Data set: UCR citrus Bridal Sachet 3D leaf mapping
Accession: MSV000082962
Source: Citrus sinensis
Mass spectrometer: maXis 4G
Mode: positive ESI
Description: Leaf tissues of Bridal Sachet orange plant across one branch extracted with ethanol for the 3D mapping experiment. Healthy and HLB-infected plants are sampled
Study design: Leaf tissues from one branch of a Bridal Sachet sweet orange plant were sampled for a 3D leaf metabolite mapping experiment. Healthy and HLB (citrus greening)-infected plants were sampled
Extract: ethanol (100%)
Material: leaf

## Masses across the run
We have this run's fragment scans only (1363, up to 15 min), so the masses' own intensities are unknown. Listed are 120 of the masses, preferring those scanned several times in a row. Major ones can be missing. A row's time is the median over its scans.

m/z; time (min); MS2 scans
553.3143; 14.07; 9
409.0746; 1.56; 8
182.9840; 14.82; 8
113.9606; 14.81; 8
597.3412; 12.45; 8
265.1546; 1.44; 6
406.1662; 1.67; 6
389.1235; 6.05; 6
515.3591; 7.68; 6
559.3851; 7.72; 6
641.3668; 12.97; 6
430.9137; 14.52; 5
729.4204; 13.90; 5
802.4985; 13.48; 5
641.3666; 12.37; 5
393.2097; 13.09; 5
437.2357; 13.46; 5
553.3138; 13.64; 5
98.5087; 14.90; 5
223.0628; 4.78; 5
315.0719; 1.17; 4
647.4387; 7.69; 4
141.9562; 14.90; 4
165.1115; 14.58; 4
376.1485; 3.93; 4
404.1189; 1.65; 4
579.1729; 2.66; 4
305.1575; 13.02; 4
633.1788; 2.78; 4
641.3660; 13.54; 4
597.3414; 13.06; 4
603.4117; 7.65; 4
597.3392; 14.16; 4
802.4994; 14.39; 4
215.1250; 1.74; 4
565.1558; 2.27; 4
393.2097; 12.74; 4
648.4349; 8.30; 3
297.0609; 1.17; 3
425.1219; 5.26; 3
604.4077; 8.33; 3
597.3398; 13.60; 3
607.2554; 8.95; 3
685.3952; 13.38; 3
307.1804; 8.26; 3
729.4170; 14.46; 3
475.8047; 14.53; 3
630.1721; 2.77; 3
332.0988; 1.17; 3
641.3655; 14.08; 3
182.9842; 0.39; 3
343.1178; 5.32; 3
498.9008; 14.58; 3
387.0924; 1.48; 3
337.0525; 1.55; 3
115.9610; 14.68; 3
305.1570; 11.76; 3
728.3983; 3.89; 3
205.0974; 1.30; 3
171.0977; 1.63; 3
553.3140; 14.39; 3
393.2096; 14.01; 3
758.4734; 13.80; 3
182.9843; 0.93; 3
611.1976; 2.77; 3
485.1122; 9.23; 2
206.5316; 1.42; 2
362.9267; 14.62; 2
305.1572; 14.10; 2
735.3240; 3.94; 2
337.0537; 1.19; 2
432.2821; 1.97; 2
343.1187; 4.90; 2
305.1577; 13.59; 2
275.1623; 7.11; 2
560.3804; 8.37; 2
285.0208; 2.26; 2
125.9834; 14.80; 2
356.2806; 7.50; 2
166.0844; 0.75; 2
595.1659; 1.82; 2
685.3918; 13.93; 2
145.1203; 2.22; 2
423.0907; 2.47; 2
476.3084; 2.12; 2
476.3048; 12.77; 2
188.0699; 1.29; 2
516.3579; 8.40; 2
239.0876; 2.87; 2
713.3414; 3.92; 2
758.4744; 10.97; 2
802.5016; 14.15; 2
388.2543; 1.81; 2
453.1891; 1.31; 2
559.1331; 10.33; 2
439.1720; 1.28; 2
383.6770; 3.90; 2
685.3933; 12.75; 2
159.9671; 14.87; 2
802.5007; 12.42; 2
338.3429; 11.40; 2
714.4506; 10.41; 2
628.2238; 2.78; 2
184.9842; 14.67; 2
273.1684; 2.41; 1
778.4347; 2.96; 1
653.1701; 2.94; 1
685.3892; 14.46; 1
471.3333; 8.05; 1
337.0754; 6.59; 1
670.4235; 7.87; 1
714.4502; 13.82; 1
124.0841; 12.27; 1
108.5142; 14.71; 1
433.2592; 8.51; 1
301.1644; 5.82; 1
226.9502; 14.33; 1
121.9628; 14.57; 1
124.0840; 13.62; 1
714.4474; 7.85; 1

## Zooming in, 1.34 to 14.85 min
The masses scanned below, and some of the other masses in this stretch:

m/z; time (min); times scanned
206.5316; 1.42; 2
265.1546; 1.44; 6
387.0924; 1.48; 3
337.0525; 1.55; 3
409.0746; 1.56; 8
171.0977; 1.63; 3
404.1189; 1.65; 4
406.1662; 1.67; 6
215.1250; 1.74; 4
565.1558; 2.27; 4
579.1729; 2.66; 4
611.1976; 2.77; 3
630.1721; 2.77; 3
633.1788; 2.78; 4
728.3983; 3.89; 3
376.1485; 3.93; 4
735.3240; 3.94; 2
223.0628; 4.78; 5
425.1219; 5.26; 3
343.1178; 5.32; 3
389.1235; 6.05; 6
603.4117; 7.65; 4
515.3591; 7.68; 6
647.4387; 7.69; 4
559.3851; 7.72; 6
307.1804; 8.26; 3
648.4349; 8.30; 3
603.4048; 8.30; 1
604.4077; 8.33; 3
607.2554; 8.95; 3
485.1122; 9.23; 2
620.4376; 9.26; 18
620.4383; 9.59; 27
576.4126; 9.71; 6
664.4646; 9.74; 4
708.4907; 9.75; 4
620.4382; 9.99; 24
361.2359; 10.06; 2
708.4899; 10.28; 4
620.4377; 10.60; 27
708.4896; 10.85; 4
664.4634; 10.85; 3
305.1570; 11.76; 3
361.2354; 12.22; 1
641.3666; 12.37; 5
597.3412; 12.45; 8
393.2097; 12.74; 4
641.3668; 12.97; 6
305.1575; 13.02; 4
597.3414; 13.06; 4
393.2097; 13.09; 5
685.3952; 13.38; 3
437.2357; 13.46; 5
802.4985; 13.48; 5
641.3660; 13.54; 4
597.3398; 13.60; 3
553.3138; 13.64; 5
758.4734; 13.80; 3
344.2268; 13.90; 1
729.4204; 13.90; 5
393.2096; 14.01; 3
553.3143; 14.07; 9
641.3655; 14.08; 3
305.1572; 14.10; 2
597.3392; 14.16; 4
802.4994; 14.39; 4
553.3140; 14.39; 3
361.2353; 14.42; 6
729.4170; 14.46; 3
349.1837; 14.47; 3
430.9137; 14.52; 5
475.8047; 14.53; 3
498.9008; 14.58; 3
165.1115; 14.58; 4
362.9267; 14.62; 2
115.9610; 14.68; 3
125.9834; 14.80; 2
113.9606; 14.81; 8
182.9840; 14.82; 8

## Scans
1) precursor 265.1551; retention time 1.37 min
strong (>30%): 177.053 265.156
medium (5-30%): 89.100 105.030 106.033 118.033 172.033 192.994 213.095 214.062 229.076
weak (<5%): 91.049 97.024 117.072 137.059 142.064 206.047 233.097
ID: Ion C14H21N2O3+, likely [M+H]+ of C14H20N2O3; structure open.
Ranked candidates for C14H20N2O3 [M+H]+: Feruloylputrescine, COc1cc(C=CC(=O)NCCCCN)ccc1O (0.14); other (0.86)
Peak formulas, by exact mass: 265.156: C14H21N2O3+ precursor; 177.053: C10H9O3+ loss of C4H12N2; 142.064: C10H8N+; 137.059: C8H9O2+ loss of C6H12N2O; 105.030: C2H5N2O3+ loss of C12H16; 91.049: C2H7N2O2+ loss of C12H14O

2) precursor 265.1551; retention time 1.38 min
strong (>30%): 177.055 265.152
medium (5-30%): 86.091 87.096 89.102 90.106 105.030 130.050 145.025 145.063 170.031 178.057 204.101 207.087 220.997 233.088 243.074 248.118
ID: [M+H]+ of C14H20N2O3; a weak lead is Feruloylputrescine, COc1cc(C=CC(=O)NCCCCN)ccc1O or something close to it.

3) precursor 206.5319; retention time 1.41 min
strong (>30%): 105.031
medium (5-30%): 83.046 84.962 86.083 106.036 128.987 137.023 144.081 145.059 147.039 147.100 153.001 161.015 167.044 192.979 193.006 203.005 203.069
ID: No confident match or formula.

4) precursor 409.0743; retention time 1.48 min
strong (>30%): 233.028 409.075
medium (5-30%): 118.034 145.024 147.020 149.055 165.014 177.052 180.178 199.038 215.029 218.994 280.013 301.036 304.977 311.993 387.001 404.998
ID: Tentative composition C16H18NaO11+.
Ranked candidates for C16H18O11 [M+Na]+: O-Feruloylgalactaric acid, COc1cc(C=CC(=O)OC(C(=O)O)C(O)C(O)C(O)C(=O)O)ccc1O (0.23); other (0.77)
Peak formulas, by exact mass: 409.075: C16H18NaO11+ precursor; 215.029: C10H8NaO4+ loss of C6H10O7; 199.038: C12H7O3+; 177.052: C8H10NaO3+; 165.014: C6H6NaO4+; 145.024: C7H6NaO2+

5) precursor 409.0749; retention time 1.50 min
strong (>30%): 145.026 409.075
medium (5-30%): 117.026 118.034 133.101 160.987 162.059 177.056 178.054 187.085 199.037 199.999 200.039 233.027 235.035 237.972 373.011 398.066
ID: The ion is C16H18NaO11+. This scan alone may not settle the call.

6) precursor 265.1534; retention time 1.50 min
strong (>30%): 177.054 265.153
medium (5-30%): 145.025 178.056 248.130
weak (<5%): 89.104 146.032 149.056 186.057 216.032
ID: [M+H]+ of C14H20N2O3, probably Feruloylputrescine, COc1cc(C=CC(=O)NCCCCN)ccc1O. This scan alone may not settle the call.
Ranked candidates for C14H20N2O3 [M+H]+: Feruloylputrescine, COc1cc(C=CC(=O)NCCCCN)ccc1O (0.72); COc1ccc(C=CC(=O)NCCCCN)cc1O (0.06); other (0.22)
Peak formulas, by exact mass: 265.153: C14H21N2O3+ precursor; 177.054: C10H9O3+ feruloyl acylium

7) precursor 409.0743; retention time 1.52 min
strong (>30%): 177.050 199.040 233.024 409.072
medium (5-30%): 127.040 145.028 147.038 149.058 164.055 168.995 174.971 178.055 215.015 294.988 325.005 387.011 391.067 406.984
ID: [M+Na]+ of C16H18O11, probably O-Feruloylgalactaric acid, COc1cc(C=CC(=O)OC(C(=O)O)C(O)C(O)C(O)C(=O)O)ccc1O. Likely class: Organooxygen compounds.
Ranked candidates for C16H18O11 [M+Na]+: O-Feruloylgalactaric acid, COc1cc(C=CC(=O)OC(C(=O)O)C(O)C(O)C(O)C(=O)O)ccc1O (0.79); other (0.21)
Peak formulas, by exact mass: 409.072: C16H18NaO11+ precursor; 215.015: C6H8NaO7+ loss of C10H10O4; 199.040: C12H7O3+; 177.050: C8H10NaO3+; 145.028: C9H5O2+; 127.040: C6H7O3+

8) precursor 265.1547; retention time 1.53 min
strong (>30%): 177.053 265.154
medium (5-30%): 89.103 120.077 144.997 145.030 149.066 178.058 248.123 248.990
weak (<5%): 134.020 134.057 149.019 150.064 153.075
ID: [M+H]+ of C14H20N2O3, probably Feruloylputrescine, COc1cc(C=CC(=O)NCCCCN)ccc1O. Likely class: Cinnamic acids and derivatives. This scan alone may not settle the call.
Ranked candidates for C14H20N2O3 [M+H]+: Feruloylputrescine, COc1cc(C=CC(=O)NCCCCN)ccc1O (0.74); other (0.26)
Peak formulas, by exact mass: 265.154: C14H21N2O3+ precursor; 177.053: C10H9O3+ feruloyl acylium

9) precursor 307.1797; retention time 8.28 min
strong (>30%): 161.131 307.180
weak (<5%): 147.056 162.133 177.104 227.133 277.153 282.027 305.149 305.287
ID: The ion is C20H23N2O+. Likely class: Diazanaphthalenes. This scan alone may not settle the call.
Peak formulas, by exact mass: 307.180: C20H23N2O+ precursor; 161.131: C12H17+ loss of C8H6N2O; 147.056: C8H7N2O+ loss of C12H16

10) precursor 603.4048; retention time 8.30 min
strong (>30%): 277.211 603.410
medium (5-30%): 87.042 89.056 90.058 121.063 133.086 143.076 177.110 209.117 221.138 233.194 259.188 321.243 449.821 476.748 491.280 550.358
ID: Tentative composition C32H59O10+. This scan alone may not settle the call.

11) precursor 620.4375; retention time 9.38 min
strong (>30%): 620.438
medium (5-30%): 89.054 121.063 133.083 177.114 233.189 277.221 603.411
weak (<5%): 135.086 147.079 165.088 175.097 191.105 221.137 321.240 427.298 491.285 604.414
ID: The ion is C32H62NO10+. Likely class: Benzene and substituted derivatives.
Peak formulas, by exact mass: 620.438: C32H62NO10+ precursor; 603.411: C32H59O10+ loss of NH3; 491.285: C24H43O10+ loss of C8H19N; 321.240: C20H33O3+; 221.137: C10H21O5+; 191.105: C12H15O2+; 175.097: C8H15O4+; 147.079: C10H11O+

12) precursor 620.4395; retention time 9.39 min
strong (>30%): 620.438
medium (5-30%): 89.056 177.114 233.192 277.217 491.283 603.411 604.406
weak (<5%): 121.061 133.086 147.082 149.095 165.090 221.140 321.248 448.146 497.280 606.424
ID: The ion is C32H62NO10+. Likely class: Benzene and substituted derivatives.
Peak formulas, by exact mass: 620.438: C32H62NO10+ precursor; 606.424: C31H60NO10+ loss of CH2; 604.406: C31H58NO10+ loss of CH4; 603.411: C32H59O10+ loss of NH3; 491.283: C24H43O10+ loss of C8H19N; 277.217: C18H29O2+; 149.095: C10H13O+

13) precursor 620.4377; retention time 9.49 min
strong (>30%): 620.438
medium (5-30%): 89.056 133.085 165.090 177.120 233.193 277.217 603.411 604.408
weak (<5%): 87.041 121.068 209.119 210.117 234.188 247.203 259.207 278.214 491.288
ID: The ion is C32H62NO10+. Likely class: Benzene and substituted derivatives.
Peak formulas, by exact mass: 620.438: C32H62NO10+ precursor; 604.408: C31H58NO10+ loss of CH4; 603.411: C32H59O10+ loss of NH3; 491.288: C24H43O10+ loss of C8H19N; 277.217: C18H29O2+; 259.207: C18H27O+; 247.203: C17H27O+

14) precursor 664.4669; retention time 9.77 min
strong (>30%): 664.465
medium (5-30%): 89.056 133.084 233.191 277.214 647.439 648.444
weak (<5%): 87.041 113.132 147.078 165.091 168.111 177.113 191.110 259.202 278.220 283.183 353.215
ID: The ion is C34H66NO11+. Likely class: Benzene and substituted derivatives.
Peak formulas, by exact mass: 664.465: C34H66NO11+ precursor; 647.439: C34H63O11+ loss of NH3; 353.215: C16H33O8+; 277.214: C18H29O2+; 259.202: C18H27O+; 113.132: C8H17+

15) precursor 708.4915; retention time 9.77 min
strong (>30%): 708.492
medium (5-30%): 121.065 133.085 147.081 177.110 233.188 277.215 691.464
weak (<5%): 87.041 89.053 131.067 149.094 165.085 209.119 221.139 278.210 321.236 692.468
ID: The ion is C36H70NO12+.
Peak formulas, by exact mass: 708.492: C36H70NO12+ precursor; 691.464: C36H67O12+ loss of NH3; 278.210: C17H28NO2+; 277.215: C18H29O2+; 221.139: C10H21O5+; 177.110: C8H17O4+; 147.081: C10H11O+

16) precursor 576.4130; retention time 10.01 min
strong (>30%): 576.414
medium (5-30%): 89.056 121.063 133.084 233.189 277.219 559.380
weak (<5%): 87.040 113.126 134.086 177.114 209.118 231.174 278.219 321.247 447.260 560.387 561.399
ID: The ion is C30H58NO9+.
Peak formulas, by exact mass: 576.414: C30H58NO9+ precursor; 559.380: C30H55O9+ loss of NH3; 447.260: C22H39O9+ loss of C8H19N; 231.174: C16H23O+; 209.118: C12H17O3+

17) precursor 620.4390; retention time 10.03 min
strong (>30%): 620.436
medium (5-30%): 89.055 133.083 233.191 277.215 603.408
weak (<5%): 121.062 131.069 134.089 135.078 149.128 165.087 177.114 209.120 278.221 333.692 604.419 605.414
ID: The ion is C32H62NO10+. Likely class: Benzene and substituted derivatives.
Peak formulas, by exact mass: 620.436: C32H62NO10+ precursor; 603.408: C32H59O10+ loss of NH3; 277.215: C18H29O2+; 131.069: C6H11O3+

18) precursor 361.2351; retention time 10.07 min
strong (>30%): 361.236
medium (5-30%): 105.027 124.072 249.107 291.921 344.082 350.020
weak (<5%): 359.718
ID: Tentative composition C22H33O4+. This scan alone may not settle the call.

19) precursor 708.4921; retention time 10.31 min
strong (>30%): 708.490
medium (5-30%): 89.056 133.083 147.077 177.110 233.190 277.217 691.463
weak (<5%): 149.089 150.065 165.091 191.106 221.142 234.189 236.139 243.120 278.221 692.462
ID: The ion is C36H70NO12+.
Peak formulas, by exact mass: 708.490: C36H70NO12+ precursor; 692.462: C35H66NO12+ loss of CH4; 691.463: C36H67O12+ loss of NH3; 277.217: C18H29O2+; 243.120: C12H19O5+; 191.106: C12H15O2+; 177.110: C8H17O4+

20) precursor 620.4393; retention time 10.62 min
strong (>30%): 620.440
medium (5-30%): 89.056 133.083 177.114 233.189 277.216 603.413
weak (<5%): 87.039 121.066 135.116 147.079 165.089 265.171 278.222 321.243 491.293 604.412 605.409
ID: The ion is C32H62NO10+. Likely class: Benzene and substituted derivatives.
Peak formulas, by exact mass: 620.440: C32H62NO10+ precursor; 603.413: C32H59O10+ loss of NH3; 277.216: C18H29O2+; 147.079: C10H11O+; 135.116: C10H15+

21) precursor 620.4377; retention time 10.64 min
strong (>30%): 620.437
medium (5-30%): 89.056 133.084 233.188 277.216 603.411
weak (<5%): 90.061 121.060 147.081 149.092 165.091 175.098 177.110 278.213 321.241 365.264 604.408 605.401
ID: The ion is C32H62NO10+. Likely class: Benzene and substituted derivatives.
Peak formulas, by exact mass: 620.437: C32H62NO10+ precursor; 604.408: C31H58NO10+ loss of CH4; 603.411: C32H59O10+ loss of NH3; 321.241: C20H33O3+; 278.213: C17H28NO2+; 277.216: C18H29O2+; 177.110: C8H17O4+; 147.081: C10H11O+

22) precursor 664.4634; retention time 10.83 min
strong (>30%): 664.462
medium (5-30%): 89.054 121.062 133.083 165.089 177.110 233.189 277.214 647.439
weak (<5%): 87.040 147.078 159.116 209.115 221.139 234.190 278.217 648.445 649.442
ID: Ion C34H66NO11+, likely [M+NH4]+ of C34H62O11; structure open.
Ranked candidates for C34H62O11 [M+NH4]+: Oxtoxynol-10, CC(C)(C)CC(C)(C)c1ccc(OCCOCCOCCOCCOCCOCCOCCOCCOCCOCCO)cc1 (0.15); CCCCCCCCc1ccc(OCCOCCOCCOCCOCCOCCOCCOCCOCCOCCO)cc1 (0.08); other (0.77)
Peak formulas, by exact mass: 664.462: C34H66NO11+ precursor; 647.439: C34H63O11+ loss of NH3; 277.214: C18H29O2+; 209.115: C12H17O3+; 177.110: C8H17O4+; 159.116: C12H15+

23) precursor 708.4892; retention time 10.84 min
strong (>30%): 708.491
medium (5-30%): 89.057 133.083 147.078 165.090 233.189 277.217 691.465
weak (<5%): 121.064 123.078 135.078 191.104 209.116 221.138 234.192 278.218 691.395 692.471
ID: Ion C36H70NO12+, likely [M+NH4]+ of C36H66O12; structure open.
Ranked candidates for C36H66O12 [M+NH4]+: Octoxynol-11, CC(C)(C)CC(C)(C)c1ccc(OCCOCCOCCOCCOCCOCCOCCOCCOCCOCCOCCO)cc1 (0.51); CCCCCCCCc1ccc(OCCOCCOCCOCCOCCOCCOCCOCCOCCOCCOCCO)cc1 (0.11); other (0.38)
Peak formulas, by exact mass: 708.491: C36H70NO12+ precursor; 691.465: C36H67O12+ loss of NH3; 277.217: C18H29O2+; 221.138: C10H21O5+; 209.116: C12H17O3+; 191.104: C12H15O2+

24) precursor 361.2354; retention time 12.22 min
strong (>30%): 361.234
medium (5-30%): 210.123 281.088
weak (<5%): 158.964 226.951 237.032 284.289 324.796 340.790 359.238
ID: Tentative composition C20H34NaO4+. This scan alone may not settle the call.

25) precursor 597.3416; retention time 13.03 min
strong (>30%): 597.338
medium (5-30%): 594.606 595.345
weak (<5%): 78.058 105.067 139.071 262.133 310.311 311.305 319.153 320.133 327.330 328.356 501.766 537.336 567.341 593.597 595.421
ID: The ion is C30H54KO9+. This ion alone may not settle the call.

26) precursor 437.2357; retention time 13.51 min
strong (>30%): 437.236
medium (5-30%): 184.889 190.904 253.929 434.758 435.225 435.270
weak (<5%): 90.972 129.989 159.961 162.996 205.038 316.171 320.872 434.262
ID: The ion is C18H38NaO10+. This ion alone may not settle the call.

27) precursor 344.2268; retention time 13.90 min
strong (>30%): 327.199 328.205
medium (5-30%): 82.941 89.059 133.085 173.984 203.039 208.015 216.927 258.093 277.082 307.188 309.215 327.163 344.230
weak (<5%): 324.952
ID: [M+NH4]+ of C14H30O8: heptaethylene glycol, OCCOCCOCCOCCOCCOCCOCCO. Likely class: Organooxygen compounds. This scan alone may not settle the call.
Ranked candidates for C14H30O8 [M+NH4]+: heptaethylene glycol, OCCOCCOCCOCCOCCOCCOCCO (0.91); other (0.09)
Peak formulas, by exact mass: 344.230: C14H34NO8+ precursor; 327.199: C14H31O8+ loss of NH3; 89.059: C4H9O2+ (piece *CCOCCO)

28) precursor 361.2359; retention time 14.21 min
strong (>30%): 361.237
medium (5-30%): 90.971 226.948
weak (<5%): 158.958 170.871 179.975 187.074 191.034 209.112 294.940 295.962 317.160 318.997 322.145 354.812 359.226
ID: Tentative composition C20H34NaO4+. This scan alone may not settle the call.

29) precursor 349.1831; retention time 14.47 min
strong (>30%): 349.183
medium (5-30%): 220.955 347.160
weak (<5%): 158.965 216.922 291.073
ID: The ion is C14H30NaO8+. This ion alone may not settle the call.

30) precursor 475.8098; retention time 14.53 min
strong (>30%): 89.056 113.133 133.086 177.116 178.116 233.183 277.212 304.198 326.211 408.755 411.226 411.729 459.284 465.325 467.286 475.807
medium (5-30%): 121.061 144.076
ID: By mass alone: 113.133 C8H17+.

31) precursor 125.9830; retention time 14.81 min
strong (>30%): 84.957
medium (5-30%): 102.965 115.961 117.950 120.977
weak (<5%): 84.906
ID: Likely inorganic or metal-containing ion. This scan alone may not settle the call.

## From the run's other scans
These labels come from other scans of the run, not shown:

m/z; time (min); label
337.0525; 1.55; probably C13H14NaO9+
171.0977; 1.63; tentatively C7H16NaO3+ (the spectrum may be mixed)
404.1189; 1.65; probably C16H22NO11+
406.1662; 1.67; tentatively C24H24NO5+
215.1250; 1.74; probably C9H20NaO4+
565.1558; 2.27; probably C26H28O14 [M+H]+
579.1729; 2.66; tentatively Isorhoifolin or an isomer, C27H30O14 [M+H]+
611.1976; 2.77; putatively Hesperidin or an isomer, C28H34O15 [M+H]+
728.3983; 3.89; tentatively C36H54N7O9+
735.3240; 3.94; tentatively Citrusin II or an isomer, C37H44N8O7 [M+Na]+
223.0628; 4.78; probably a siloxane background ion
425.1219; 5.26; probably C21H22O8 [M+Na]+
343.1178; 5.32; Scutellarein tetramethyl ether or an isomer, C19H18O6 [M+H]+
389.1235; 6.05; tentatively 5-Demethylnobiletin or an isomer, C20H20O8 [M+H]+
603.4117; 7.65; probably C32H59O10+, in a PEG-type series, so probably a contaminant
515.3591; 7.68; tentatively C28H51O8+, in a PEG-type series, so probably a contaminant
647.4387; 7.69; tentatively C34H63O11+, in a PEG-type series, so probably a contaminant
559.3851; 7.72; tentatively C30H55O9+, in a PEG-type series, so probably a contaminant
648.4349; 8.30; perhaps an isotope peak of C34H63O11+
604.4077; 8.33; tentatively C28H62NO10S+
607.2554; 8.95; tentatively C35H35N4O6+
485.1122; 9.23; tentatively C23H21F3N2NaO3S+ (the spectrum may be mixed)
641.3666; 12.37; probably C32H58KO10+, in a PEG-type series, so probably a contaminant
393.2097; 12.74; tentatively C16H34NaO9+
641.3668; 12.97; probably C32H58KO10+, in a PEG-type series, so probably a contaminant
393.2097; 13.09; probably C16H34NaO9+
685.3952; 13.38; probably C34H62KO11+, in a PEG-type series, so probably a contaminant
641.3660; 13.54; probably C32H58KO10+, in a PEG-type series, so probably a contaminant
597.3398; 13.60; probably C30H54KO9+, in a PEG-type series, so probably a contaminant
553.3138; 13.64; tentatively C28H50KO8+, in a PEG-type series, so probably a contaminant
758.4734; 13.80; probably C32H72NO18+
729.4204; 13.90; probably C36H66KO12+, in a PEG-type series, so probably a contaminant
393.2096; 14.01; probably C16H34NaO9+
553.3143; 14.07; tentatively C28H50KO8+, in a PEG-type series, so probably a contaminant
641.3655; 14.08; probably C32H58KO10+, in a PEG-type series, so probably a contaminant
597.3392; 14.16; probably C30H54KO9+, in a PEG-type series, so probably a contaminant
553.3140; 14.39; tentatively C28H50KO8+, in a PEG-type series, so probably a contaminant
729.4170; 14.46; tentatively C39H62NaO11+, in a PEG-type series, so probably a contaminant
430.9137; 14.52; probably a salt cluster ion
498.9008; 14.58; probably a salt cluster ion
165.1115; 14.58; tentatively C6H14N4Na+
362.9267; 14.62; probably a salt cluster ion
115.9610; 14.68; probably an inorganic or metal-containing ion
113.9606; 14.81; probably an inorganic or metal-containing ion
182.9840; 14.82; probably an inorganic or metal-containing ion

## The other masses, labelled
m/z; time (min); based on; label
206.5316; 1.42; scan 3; unlabelled
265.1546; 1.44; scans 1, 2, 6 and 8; likely Feruloylputrescine, C14H20N2O3 [M+H]+
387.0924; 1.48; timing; probably [M+H]+ of the molecule that gives 409.0746 (likely O-Feruloylgalactaric acid)
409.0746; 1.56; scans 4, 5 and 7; likely O-Feruloylgalactaric acid, C16H18O11 [M+Na]+
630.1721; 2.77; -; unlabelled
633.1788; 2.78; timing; probably [M+Na]+ of the molecule that gives 611.1976 (putatively Hesperidin or an isomer)
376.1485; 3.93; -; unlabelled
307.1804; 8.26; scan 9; probably C20H23N2O+
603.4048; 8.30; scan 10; tentatively C32H59O10+
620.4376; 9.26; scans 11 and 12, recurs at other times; C32H62NO10+ (perhaps background, or a peak's tail)
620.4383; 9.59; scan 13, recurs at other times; C32H62NO10+ (perhaps background, or a peak's tail)
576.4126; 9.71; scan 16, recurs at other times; C30H58NO9+ (perhaps background, or a peak's tail)
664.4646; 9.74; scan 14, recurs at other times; C34H66NO11+ (perhaps background, or a peak's tail)
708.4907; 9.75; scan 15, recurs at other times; C36H70NO12+ (perhaps background, or a peak's tail)
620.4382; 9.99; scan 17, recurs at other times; C32H62NO10+ (perhaps background, or a peak's tail)
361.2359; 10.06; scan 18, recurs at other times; tentatively C22H33O4+ (perhaps background, or a peak's tail)
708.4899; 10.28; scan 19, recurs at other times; C36H70NO12+ (perhaps background, or a peak's tail)
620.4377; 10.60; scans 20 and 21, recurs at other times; C32H62NO10+ (perhaps background, or a peak's tail)
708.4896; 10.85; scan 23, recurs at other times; probably C36H66O12 [M+NH4]+ (perhaps background, or a peak's tail)
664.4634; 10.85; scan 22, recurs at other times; probably C34H62O11 [M+NH4]+ (perhaps background, or a peak's tail)
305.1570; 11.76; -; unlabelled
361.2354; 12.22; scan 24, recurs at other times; tentatively C20H34NaO4+ (perhaps background, or a peak's tail)
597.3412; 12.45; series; likely an ethoxylated polymer, one of a series with steps of C2H4O
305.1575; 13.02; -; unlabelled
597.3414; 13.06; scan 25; probably C30H54KO9+, in a PEG-type series, so probably a contaminant
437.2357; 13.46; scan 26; probably C18H38NaO10+
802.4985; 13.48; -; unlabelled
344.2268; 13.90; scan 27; likely heptaethylene glycol, C14H30O8 [M+NH4]+, usually a lab contaminant
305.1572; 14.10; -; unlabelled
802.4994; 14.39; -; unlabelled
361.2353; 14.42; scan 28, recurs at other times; tentatively C20H34NaO4+ (perhaps background, or a peak's tail)
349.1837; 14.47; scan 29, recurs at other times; probably C14H30NaO8+ (perhaps background, or a peak's tail)
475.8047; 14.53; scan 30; unlabelled
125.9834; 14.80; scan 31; probably an inorganic or metal-containing ion

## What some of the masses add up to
- At 1.56 min, 2 masses probably come from one molecule, likely O-Feruloylgalactaric acid (C16H18O11): 409.0746 [M+Na]+ and 387.0924 [M+H]+.
- At 2.77 min, 2 masses probably come from one molecule, putatively Hesperidin or an isomer (C28H34O15): 611.1976 [M+H]+ and 633.1788 [M+Na]+.